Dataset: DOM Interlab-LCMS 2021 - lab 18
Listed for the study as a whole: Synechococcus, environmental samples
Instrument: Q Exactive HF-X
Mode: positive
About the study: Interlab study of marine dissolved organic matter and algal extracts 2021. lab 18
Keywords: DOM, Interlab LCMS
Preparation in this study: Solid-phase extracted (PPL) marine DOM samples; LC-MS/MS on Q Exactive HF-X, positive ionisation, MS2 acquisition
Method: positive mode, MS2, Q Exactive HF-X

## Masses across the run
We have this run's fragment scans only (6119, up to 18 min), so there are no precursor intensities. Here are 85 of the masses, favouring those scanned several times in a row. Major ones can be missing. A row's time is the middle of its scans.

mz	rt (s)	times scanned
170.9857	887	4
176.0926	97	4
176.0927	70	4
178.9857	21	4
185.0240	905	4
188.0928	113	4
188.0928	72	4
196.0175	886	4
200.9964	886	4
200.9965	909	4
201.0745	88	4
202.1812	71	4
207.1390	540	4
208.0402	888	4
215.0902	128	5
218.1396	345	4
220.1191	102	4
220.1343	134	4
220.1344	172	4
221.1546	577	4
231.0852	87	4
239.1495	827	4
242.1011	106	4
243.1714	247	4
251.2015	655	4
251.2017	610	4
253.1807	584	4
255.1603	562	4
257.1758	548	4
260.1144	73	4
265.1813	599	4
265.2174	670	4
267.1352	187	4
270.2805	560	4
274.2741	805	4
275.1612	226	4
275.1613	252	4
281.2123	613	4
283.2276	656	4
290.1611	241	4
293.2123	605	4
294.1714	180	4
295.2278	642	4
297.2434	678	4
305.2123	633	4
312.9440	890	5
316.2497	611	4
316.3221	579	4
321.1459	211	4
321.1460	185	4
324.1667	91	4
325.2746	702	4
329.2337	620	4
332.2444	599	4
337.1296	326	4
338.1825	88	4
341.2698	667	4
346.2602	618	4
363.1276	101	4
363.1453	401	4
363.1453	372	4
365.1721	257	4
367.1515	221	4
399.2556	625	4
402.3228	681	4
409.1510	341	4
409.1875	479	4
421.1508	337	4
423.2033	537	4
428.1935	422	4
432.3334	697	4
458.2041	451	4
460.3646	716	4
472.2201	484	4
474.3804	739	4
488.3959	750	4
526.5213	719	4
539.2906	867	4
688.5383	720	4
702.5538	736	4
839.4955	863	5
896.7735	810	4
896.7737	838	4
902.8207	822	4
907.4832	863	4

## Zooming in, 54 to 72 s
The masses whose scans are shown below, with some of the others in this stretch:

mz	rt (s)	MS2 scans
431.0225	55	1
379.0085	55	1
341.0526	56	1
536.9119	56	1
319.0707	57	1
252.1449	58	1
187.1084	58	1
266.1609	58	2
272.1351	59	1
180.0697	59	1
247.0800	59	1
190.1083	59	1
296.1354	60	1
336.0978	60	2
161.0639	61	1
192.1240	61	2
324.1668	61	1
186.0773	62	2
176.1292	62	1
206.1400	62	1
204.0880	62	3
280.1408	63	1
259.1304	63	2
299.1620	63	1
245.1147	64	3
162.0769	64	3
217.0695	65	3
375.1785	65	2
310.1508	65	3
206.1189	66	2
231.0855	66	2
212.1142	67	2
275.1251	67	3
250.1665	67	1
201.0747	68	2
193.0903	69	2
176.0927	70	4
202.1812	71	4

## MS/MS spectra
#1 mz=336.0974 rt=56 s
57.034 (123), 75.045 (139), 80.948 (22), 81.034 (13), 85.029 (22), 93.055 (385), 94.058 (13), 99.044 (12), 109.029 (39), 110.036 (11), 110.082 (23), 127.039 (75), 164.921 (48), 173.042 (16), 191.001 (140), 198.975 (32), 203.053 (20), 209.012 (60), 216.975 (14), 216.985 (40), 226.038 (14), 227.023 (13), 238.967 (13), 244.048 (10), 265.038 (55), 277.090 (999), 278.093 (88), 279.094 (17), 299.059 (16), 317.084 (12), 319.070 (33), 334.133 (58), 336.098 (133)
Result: The ion is C9H22NO10S+. Another ion of the same compound would help confirm this.

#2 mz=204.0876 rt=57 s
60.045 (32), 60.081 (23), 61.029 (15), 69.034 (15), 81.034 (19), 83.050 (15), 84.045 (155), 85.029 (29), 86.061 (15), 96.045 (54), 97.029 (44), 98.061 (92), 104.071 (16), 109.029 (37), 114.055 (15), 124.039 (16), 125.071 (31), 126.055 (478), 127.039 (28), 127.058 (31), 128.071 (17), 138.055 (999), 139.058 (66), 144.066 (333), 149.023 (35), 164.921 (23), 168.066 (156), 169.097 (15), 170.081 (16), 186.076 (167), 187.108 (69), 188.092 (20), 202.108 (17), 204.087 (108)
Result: The ion is C8H14NO5+. Possibly formed in the source. (p = 1.00).
Peak formulas, by exact mass: 84.045: C4H6NO+; 96.045: C5H6NO+; 97.029: C5H5O2+; 98.061: C5H8NO+; 126.055: C6H8NO2+ (C2H6O3 lost); 138.055: C7H8NO2+; 144.066: C6H10NO3+ (C2H4O2 lost); 168.066: C8H10NO3+ (2 H2O lost); 186.076: C8H12NO4+ (H2O lost); 204.087: C8H14NO5+ precursor

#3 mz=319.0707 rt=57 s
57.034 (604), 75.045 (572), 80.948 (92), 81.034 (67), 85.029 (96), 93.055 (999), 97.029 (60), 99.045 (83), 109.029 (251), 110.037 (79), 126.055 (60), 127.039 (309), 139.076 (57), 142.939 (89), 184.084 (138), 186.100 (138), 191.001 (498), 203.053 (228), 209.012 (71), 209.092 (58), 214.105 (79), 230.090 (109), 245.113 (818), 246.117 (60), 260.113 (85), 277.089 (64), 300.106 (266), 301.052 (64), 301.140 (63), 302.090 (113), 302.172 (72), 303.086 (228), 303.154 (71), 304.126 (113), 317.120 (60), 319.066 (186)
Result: Tentatively O=S(=O)(O)CC1OC(OCC(O)CO)C(O)C(O)C1O or a related isomer (C9H18O10S, [M+H]+). Another ion of the same compound would help confirm this. (p = 0.65).
Peak formulas, by exact mass: 57.034: C3H5O+; 75.045: C3H7O2+; 81.034: C5H5O+; 85.029: C4H5O2+; 93.055: C3H9O3+; 97.029: C5H5O2+; 99.045: C5H7O2+; 109.029: C6H5O2+; 127.039: C6H7O3+; 139.076: C8H11O2+; 191.001: C6H7O5S+; 209.012: C6H9O6S+

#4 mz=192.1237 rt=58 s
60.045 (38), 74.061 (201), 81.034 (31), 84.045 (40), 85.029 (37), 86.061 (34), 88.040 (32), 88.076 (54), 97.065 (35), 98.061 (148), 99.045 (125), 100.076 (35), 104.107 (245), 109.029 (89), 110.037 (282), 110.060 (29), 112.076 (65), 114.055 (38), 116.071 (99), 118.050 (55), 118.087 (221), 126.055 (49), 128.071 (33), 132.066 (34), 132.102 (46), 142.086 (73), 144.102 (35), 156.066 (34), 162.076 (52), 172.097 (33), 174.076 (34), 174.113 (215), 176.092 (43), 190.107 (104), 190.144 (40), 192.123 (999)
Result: The ion is C8H18NO4+. (p = 0.99).
Peak formulas, by exact mass: 60.045: C2H6NO+; 74.061: C3H8NO+; 81.034: C5H5O+; 84.045: C4H6NO+; 85.029: C4H5O2+; 86.061: C4H8NO+; 88.040: C3H6NO2+; 88.076: C4H10NO+; 97.065: C6H9O+; 98.061: C5H8NO+; 99.045: C5H7O2+; 100.076: C5H10NO+ (C3H8O3 lost); 104.107: C5H14NO+ (C3H4O3 lost); 110.037: C6H6O2+•; 110.060: C6H8NO+; 112.076: C6H10NO+; 114.055: C5H8NO2+; 116.071: C5H10NO2+ (C3H8O2 lost); 118.050: C4H8NO3+ (C4H10O lost); 118.087: C5H12NO2+ (C3H6O2 lost); 126.055: C6H8NO2+; 128.071: C6H10NO2+; 132.066: C5H10NO3+ (C3H8O lost); 132.102: C6H14NO2+ (C2H4O2 lost); 142.086: C7H12NO2+; 144.102: C7H14NO2+ (CH4O2 lost); 162.076: C6H12NO4+ (C2H6 lost); 174.113: C8H16NO3+ (H2O lost); 176.092: C7H14NO4+ (CH4 lost); 192.123: C8H18NO4+ precursor

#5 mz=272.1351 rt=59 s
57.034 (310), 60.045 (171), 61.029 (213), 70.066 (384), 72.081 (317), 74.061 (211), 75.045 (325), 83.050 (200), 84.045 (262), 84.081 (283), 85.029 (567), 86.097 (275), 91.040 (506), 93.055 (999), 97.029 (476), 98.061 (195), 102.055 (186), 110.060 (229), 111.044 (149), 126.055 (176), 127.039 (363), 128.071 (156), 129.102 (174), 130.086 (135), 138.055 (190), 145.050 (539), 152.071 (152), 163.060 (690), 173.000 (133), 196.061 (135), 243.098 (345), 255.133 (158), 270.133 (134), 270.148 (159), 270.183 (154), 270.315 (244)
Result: Ion formula probably C9H22NO8+. (p = 0.66).
Peak formulas, by exact mass: 57.034: C3H5O+; 61.029: C2H5O2+; 75.045: C3H7O2+; 83.050: C5H7O+; 85.029: C4H5O2+; 91.040: C3H7O3+; 93.055: C3H9O3+; 97.029: C5H5O2+; 111.044: C6H7O2+; 127.039: C6H7O3+; 145.050: C6H9O4+; 152.071: C8H10NO2+; 163.060: C6H11O5+

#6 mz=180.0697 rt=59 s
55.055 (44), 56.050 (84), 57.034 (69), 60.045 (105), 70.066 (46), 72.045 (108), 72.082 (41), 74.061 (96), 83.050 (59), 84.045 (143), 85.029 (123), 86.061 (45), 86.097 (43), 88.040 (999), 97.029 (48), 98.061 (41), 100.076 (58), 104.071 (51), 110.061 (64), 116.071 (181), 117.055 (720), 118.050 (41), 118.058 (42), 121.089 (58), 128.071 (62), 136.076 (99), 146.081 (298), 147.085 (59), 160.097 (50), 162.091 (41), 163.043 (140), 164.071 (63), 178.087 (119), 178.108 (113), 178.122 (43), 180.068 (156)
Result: The ion is C6H14NO3S+. (p = 1.00).
Peak formulas, by exact mass: 55.055: C4H7+; 56.050: C3H6N+; 57.034: C3H5O+; 60.045: C2H6NO+; 70.066: C4H8N+; 72.045: C3H6NO+; 72.082: C4H10N+; 74.061: C3H8NO+; 83.050: C5H7O+; 84.045: C4H6NO+; 85.029: C4H5O2+; 86.061: C4H8NO+ (C2H6O2S lost); 86.097: C5H12N+ (CH2O3S lost); 88.040: C3H6NO2+ (C3H8OS lost); 97.029: C5H5O2+; 98.061: C5H8NO+; 100.076: C5H10NO+ (CH4O2S lost); 104.071: C4H10NO2+ (C2H4OS lost); 110.061: C6H8NO+; 116.071: C5H10NO2+ (CH4OS lost); 117.055: C5H9O3+ (CH5NS lost); 118.050: C4H8NO3+ (C2H6S lost); 128.071: C6H10NO2+; 146.081: C6H12NO3+ (H2S lost); 163.043: C6H11O3S+ (NH3 lost); 180.068: C6H14NO3S+ precursor

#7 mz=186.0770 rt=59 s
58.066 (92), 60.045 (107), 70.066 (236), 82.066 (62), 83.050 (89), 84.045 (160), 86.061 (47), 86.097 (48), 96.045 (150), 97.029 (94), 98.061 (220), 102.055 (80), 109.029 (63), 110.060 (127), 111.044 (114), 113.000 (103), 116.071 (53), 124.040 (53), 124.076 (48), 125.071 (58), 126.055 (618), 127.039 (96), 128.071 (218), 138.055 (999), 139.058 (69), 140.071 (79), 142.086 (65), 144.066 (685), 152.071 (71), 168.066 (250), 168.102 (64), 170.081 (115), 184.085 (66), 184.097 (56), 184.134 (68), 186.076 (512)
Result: The ion is C8H12NO4+. Possibly formed in the source. (p = 1.00).
Peak formulas, by exact mass: 58.066: C3H8N+; 60.045: C2H6NO+; 70.066: C4H8N+; 82.066: C5H8N+; 83.050: C5H7O+; 84.045: C4H6NO+; 86.061: C4H8NO+; 86.097: C5H12N+ (C3O4 lost); 96.045: C5H6NO+ (C3H6O3 lost); 97.029: C5H5O2+ (C3H7NO2 lost); 98.061: C5H8NO+ (C3H4O3 lost); 102.055: C4H8NO2+ (C4H4O2 lost); 109.029: C6H5O2+ (C2H7NO2 lost); 110.060: C6H8NO+ (C2H4O3 lost); 111.044: C6H7O2+ (C2H5NO2 lost); 116.071: C5H10NO2+ (C3H2O2 lost); 124.040: C6H6NO2+ (C2H6O2 lost); 124.076: C7H10NO+ (CH2O3 lost); 126.055: C6H8NO2+ (C2H4O2 lost); 127.039: C6H7O3+ (C2H5NO lost); 128.071: C6H10NO2+ (C2H2O2 lost); 138.055: C7H8NO2+ (CH4O2 lost); 140.071: C7H10NO2+ (CH2O2 lost); 142.086: C7H12NO2+ (CO2 lost); 144.066: C6H10NO3+ (C2H2O lost); 168.066: C8H10NO3+ (H2O lost); 186.076: C8H12NO4+ precursor

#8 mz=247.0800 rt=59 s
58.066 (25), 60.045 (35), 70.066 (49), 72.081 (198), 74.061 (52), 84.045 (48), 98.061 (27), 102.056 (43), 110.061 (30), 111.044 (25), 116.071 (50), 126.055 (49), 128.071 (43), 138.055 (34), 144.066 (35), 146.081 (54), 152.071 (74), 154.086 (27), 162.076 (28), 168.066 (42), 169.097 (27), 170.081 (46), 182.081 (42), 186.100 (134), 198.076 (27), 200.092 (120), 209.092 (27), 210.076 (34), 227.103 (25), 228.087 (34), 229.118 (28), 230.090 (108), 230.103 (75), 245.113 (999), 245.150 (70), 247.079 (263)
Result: Small ions: 74.061 C3H8NO+, 72.081 C4H10N+. No confident formula. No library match.

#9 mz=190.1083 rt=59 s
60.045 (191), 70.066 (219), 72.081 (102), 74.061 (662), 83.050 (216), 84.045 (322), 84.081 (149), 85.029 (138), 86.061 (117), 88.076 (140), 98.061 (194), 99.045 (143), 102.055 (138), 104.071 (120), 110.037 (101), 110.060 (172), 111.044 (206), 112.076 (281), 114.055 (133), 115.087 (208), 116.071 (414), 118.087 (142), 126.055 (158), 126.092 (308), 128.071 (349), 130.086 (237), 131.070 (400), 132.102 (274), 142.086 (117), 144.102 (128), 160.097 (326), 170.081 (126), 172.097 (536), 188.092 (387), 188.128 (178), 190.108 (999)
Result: The ion is C8H16NO4+. (p = 1.00).
Peak formulas, by exact mass: 60.045: C2H6NO+; 70.066: C4H8N+; 72.081: C4H10N+; 74.061: C3H8NO+; 83.050: C5H7O+; 84.045: C4H6NO+; 84.081: C5H10N+; 85.029: C4H5O2+; 86.061: C4H8NO+; 88.076: C4H10NO+; 98.061: C5H8NO+ (C3H8O3 lost); 99.045: C5H7O2+ (C3H9NO2 lost); 102.055: C4H8NO2+ (C4H8O2 lost); 104.071: C4H10NO2+ (C4H6O2 lost); 110.037: C6H6O2+•; 110.060: C6H8NO+; 111.044: C6H7O2+; 112.076: C6H10NO+ (C2H6O3 lost); 114.055: C5H8NO2+ (C3H8O2 lost); 116.071: C5H10NO2+ (C3H6O2 lost); 118.087: C5H12NO2+ (C3H4O2 lost); 126.055: C6H8NO2+; 126.092: C7H12NO+ (CH2O2 + H2O lost); 128.071: C6H10NO2+ (C2H6O2 lost); 130.086: C6H12NO2+ (C2H4O2 lost); 131.070: C6H11O3+ (C2H5NO lost); 132.102: C6H14NO2+ (C2H2O2 lost); 142.086: C7H12NO2+ (CH4O2 lost); 144.102: C7H14NO2+ (CH2O2 lost); 160.097: C7H14NO3+ (CH2O lost); 172.097: C8H14NO3+ (H2O lost); 190.108: C8H16NO4+ precursor

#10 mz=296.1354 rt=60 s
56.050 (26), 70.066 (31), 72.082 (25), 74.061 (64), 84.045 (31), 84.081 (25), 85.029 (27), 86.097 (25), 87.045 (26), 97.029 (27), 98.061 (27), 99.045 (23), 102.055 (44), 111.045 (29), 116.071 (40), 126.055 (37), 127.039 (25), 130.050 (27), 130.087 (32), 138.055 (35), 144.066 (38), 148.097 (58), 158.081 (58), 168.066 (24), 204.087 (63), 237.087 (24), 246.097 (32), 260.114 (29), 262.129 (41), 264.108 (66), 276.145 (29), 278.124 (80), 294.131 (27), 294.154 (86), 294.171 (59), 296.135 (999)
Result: Ion C11H22NO8+, likely [M+H]+ of C11H21NO8; structure open. (p = 0.84).
Peak formulas, by exact mass: 56.050: C3H6N+; 70.066: C4H8N+; 72.082: C4H10N+; 74.061: C3H8NO+; 84.045: C4H6NO+; 84.081: C5H10N+; 85.029: C4H5O2+; 86.097: C5H12N+; 87.045: C4H7O2+; 97.029: C5H5O2+; 98.061: C5H8NO+; 99.045: C5H7O2+; 102.055: C4H8NO2+; 111.045: C6H7O2+; 116.071: C5H10NO2+; 126.055: C6H8NO2+; 127.039: C6H7O3+; 130.050: C5H8NO3+; 130.087: C6H12NO2+; 138.055: C7H8NO2+; 144.066: C6H10NO3+; 148.097: C6H14NO3+; 158.081: C7H12NO3+; 168.066: C8H10NO3+; 204.087: C8H14NO5+ (C3H8O3 lost); 246.097: C10H16NO6+; 260.114: C11H18NO6+ (2 H2O lost); 264.108: C10H18NO7+ (CH4O lost); 278.124: C11H20NO7+ (H2O lost); 296.135: C11H22NO8+ precursor

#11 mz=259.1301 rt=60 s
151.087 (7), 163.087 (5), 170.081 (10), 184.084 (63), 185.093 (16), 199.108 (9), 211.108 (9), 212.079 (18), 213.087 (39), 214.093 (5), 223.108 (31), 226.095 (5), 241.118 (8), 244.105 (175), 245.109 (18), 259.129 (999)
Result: Ion C11H19N2O5+, likely [M+H]+ of C11H18N2O5; structure open. (p = 1.00).
Structure candidates for C11H18N2O5 [M+H]+, most likely first: aplysiapalythine C, CN=C1CC(O)(CO)CC(NCC(=O)O)=C1OC, p=0.29; COC1=C(NC=C(O)CO)CC(O)(CO)CC1=N (in silico), p=0.06; none of these, p=0.65
Peak formulas, by exact mass: 170.081: C8H12NO3+ (C3H7NO2 lost); 184.084: C8H12N2O3+•; 185.093: C8H13N2O3+ (C3H6O2 lost); 199.108: C9H15N2O3+ (C2H4O2 lost); 211.108: C10H15N2O3+ (CH4O2 lost); 212.079: C9H12N2O4+•; 213.087: C9H13N2O4+ (C2H6O lost); 223.108: C11H15N2O3+ (2 H2O lost); 241.118: C11H17N2O4+ (H2O lost); 244.105: C10H16N2O5+•; 259.129: C11H19N2O5+ precursor

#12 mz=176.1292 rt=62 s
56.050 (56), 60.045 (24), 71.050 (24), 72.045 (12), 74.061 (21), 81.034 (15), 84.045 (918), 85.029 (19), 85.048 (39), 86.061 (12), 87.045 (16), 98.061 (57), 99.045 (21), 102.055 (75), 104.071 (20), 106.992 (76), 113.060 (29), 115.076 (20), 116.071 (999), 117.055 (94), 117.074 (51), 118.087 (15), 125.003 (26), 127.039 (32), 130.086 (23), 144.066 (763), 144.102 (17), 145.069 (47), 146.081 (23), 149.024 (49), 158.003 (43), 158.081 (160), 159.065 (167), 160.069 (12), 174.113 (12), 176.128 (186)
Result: Ion C8H18NO3+, likely [M+H]+ of C8H17NO3; structure open. (p = 0.85).
Peak formulas, by exact mass: 56.050: C3H6N+; 84.045: C4H6NO+; 98.061: C5H8NO+; 102.055: C4H8NO2+ (C4H10O lost); 116.071: C5H10NO2+ (C3H8O lost); 117.055: C5H9O3+ (C3H9N lost); 176.128: C8H18NO3+ precursor

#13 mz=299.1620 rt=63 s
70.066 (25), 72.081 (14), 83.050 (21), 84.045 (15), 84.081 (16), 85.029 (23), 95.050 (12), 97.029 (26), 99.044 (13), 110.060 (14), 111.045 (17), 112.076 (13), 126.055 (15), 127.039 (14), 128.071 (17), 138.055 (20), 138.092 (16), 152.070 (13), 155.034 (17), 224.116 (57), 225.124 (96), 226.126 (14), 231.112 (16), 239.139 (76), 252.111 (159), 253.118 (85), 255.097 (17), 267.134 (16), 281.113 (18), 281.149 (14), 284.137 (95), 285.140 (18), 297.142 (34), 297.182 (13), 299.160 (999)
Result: Ion formula probably C14H23N2O5+. (p = 0.80).
Peak formulas, by exact mass: 70.066: C4H8N+; 72.081: C4H10N+; 83.050: C5H7O+; 84.045: C4H6NO+; 84.081: C5H10N+; 85.029: C4H5O2+; 95.050: C6H7O+; 97.029: C5H5O2+; 99.044: C5H7O2+; 110.060: C6H8NO+; 111.045: C6H7O2+; 112.076: C6H10NO+; 126.055: C6H8NO2+; 127.039: C6H7O3+; 128.071: C6H10NO2+; 138.055: C7H8NO2+; 138.092: C8H12NO+; 152.070: C8H10NO2+; 155.034: C7H7O4+; 224.116: C11H16N2O3+•; 225.124: C11H17N2O3+ (C3H6O2 lost); 231.112: C13H15N2O2+; 239.139: C12H19N2O3+ (C2H4O2 lost); 252.111: C12H16N2O4+•; 253.118: C12H17N2O4+ (C2H6O lost); 255.097: C11H15N2O5+ (C3H8 lost); 267.134: C13H19N2O4+ (CH4O lost); 281.149: C14H21N2O4+ (H2O lost); 284.137: C13H20N2O5+•; 299.160: C14H23N2O5+ precursor

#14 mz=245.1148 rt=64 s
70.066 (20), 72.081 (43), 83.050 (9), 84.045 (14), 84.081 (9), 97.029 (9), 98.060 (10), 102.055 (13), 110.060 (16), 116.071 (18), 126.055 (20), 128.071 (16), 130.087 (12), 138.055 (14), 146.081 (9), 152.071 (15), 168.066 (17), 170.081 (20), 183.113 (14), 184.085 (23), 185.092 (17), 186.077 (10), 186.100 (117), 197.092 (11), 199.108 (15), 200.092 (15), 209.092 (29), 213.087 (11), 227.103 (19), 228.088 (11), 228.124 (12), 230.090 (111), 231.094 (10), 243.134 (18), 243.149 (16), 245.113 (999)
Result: [M+H]+ of C10H16N2O5, probably palythine, COC1C(=N)CC(O)(CO)CC1=NCC(=O)O. (p = 0.80).
Structure candidates for C10H16N2O5 [M+H]+, most likely first: palythine, COC1C(=N)CC(O)(CO)CC1=NCC(=O)O, p=0.80; none of these, p=0.20
Peak formulas, by exact mass: 70.066: C4H8N+; 72.081: C4H10N+; 83.050: C5H7O+; 84.045: C4H6NO+; 84.081: C5H10N+; 97.029: C5H5O2+; 98.060: C5H8NO+; 102.055: C4H8NO2+; 110.060: C6H8NO+; 116.071: C5H10NO2+; 126.055: C6H8NO2+; 128.071: C6H10NO2+; 130.087: C6H12NO2+; 138.055: C7H8NO2+; 146.081: C6H12NO3+ (C4H5NO2 lost); 152.071: C8H10NO2+ (C2H7NO3 lost); 168.066: C8H10NO3+ (C2H7NO2 lost); 170.081: C8H12NO3+ (C2H5NO2 lost); 183.113: C9H15N2O2+ (CH2O3 lost); 184.085: C8H12N2O3+•; 185.092: C8H13N2O3+ (piece *N=C1CC(O)(CO)CC(=N)C1OC); 186.077: C8H12NO4+ (C2H5NO lost); 197.092: C9H13N2O3+ (CH4O2 lost); 199.108: C9H15N2O3+ (CH2O2 lost); 200.092: C9H14NO4+ (CH3NO lost); 209.092: C10H13N2O3+ (2 H2O lost); 213.087: C9H13N2O4+ (CH4O lost); 227.103: C10H15N2O4+ (H2O lost); 228.088: C10H14NO5+ (NH3 lost); 230.090: C9H14N2O5+•; 245.113: C10H17N2O5+ precursor

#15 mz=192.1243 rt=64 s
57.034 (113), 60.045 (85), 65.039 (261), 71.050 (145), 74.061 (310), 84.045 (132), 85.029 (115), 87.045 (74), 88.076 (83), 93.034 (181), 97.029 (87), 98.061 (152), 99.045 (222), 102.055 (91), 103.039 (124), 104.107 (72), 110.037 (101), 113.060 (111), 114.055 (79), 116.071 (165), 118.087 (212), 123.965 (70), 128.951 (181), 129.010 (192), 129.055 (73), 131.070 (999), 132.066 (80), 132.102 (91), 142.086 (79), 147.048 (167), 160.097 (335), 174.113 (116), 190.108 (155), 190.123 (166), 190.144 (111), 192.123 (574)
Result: Ion C8H18NO4+, likely [M+H]+ of C8H17NO4; structure open. (p = 0.85).
Peak formulas, by exact mass: 57.034: C3H5O+; 60.045: C2H6NO+; 65.039: C5H5+; 71.050: C4H7O+; 74.061: C3H8NO+; 84.045: C4H6NO+; 85.029: C4H5O2+; 87.045: C4H7O2+; 88.076: C4H10NO+; 93.034: C6H5O+; 97.029: C5H5O2+; 98.061: C5H8NO+; 99.045: C5H7O2+; 102.055: C4H8NO2+ (C4H10O2 lost); 103.039: C4H7O3+ (C4H11NO lost); 104.107: C5H14NO+ (C3H4O3 lost); 110.037: C6H6O2+•; 113.060: C6H9O2+; 114.055: C5H8NO2+; 116.071: C5H10NO2+ (C3H8O2 lost); 118.087: C5H12NO2+ (C3H6O2 lost); 129.055: C6H9O3+; 131.070: C6H11O3+ (C2H7NO lost); 132.066: C5H10NO3+ (C3H8O lost); 132.102: C6H14NO2+ (C2H4O2 lost); 142.086: C7H12NO2+; 160.097: C7H14NO3+ (CH4O lost); 174.113: C8H16NO3+ (H2O lost); 192.123: C8H18NO4+ precursor

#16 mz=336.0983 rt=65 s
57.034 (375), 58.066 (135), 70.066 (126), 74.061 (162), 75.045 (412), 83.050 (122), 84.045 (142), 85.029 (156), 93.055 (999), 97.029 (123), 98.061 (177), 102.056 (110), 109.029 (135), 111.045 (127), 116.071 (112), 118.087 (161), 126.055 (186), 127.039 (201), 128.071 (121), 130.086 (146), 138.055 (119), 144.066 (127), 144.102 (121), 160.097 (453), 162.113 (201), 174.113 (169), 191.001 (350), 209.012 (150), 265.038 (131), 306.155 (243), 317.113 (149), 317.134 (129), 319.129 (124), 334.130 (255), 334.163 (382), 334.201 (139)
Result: Appears at about the same time as scan 3, and together they fit one molecule, C9H18O10S, as [M+H]+ there and [M+NH4]+ here. Without that clue: Small ions: 144.066 C6H10NO3+, 126.055 C6H8NO2+, 118.087 C5H12NO2+, 116.071 C5H10NO2+, 111.045 C6H7O2+, 109.029 C6H5O2+, 102.056 C4H8NO2+, 98.061 C5H8NO+, 97.029 C5H5O2+, 93.055 C3H9O3+, 85.029 C4H5O2+, 84.045 C4H6NO+, 83.050 C5H7O+, 75.045 C3H7O2+, 74.061 C3H8NO+, 70.066 C4H8N+, 58.066 C3H8N+, 57.034 C3H5O+. No confident formula. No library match.

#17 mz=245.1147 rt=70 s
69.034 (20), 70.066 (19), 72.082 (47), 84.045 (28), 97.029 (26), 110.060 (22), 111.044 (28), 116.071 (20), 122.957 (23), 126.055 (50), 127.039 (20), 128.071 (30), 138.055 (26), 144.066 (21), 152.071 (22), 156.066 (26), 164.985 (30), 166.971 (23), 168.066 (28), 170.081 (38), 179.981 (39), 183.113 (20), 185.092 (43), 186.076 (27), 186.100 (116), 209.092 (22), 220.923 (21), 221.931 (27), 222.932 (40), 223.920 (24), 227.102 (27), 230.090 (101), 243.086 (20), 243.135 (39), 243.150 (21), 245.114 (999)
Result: [M+H]+ of C10H16N2O5; best candidate, uncertain: Palythine, COC1=C(N)CC(O)(CO)CC1=NCC(=O)O. (p = 0.51).
Structure candidates for C10H16N2O5 [M+H]+, most likely first: Palythine, COC1=C(N)CC(O)(CO)CC1=NCC(=O)O, p=0.51; none of these, p=0.49
Peak formulas, by exact mass: 69.034: C4H5O+; 70.066: C4H8N+; 72.082: C4H10N+; 84.045: C4H6NO+; 97.029: C5H5O2+; 110.060: C6H8NO+; 111.044: C6H7O2+; 116.071: C5H10NO2+; 126.055: C6H8NO2+; 127.039: C6H7O3+; 128.071: C6H10NO2+; 138.055: C7H8NO2+; 144.066: C6H10NO3+; 152.071: C8H10NO2+ (C2H7NO3 lost); 156.066: C7H10NO3+ (C3H7NO2 lost); 168.066: C8H10NO3+ (C2H7NO2 lost); 170.081: C8H12NO3+ (C2H5NO2 lost); 183.113: C9H15N2O2+ (CH2O3 lost); 185.092: C8H13N2O3+ (C2H4O2 lost); 186.076: C8H12NO4+ (C2H5NO lost); 209.092: C10H13N2O3+ (2 H2O lost); 227.102: C10H15N2O4+ (H2O lost); 230.090: C9H14N2O5+•; 245.114: C10H17N2O5+ precursor

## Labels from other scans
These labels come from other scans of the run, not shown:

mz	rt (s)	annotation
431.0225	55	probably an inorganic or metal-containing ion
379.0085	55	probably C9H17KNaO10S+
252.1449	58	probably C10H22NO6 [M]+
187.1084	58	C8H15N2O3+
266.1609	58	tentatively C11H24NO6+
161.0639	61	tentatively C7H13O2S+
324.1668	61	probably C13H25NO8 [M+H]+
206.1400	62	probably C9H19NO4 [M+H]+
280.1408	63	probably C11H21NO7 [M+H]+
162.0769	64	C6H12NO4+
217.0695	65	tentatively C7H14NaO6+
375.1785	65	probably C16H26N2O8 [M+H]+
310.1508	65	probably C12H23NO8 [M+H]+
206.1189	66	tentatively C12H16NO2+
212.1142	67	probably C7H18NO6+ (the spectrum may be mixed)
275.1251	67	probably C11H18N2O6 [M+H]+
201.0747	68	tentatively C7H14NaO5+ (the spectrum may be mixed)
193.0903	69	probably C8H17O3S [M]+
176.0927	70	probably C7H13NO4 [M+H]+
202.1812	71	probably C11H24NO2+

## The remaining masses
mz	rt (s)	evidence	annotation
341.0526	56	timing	probably [M+Na]+ of the molecule that gives 319.0707 (tentatively O=S(=O)(O)CC1OC(OCC(O)CO)C(O)C(O)C1O or an isomer)
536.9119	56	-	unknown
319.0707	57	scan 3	tentatively O=S(=O)(O)CC1OC(OCC(O)CO)C(O)C(O)C1O or an isomer, C9H18O10S [M+H]+
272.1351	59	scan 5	tentatively C9H22NO8+
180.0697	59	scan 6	C6H14NO3S+
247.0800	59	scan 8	unknown
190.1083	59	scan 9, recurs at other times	C8H16NO4+ (perhaps background, or a peak's tail)
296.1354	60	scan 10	probably C11H21NO8 [M+H]+
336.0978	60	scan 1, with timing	probably [M+NH4]+ of the molecule that gives 319.0707 (tentatively O=S(=O)(O)CC1OC(OCC(O)CO)C(O)C(O)C1O or an isomer)
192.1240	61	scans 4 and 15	probably C8H17NO4 [M+H]+
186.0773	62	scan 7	C8H12NO4+
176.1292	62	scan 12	probably C8H17NO3 [M+H]+
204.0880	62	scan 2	C8H14NO5+
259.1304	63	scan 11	probably C11H18N2O5 [M+H]+
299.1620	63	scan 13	tentatively C14H23N2O5+
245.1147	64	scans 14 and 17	likely palythine, C10H16N2O5 [M+H]+
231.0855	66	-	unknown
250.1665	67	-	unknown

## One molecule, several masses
- At 57 s, 3 masses probably come from one molecule, tentatively O=S(=O)(O)CC1OC(OCC(O)CO)C(O)C(O)C1O or an isomer (C9H18O10S): 319.0707 [M+H]+, 341.0526 [M+Na]+ and 336.0978 [M+NH4]+.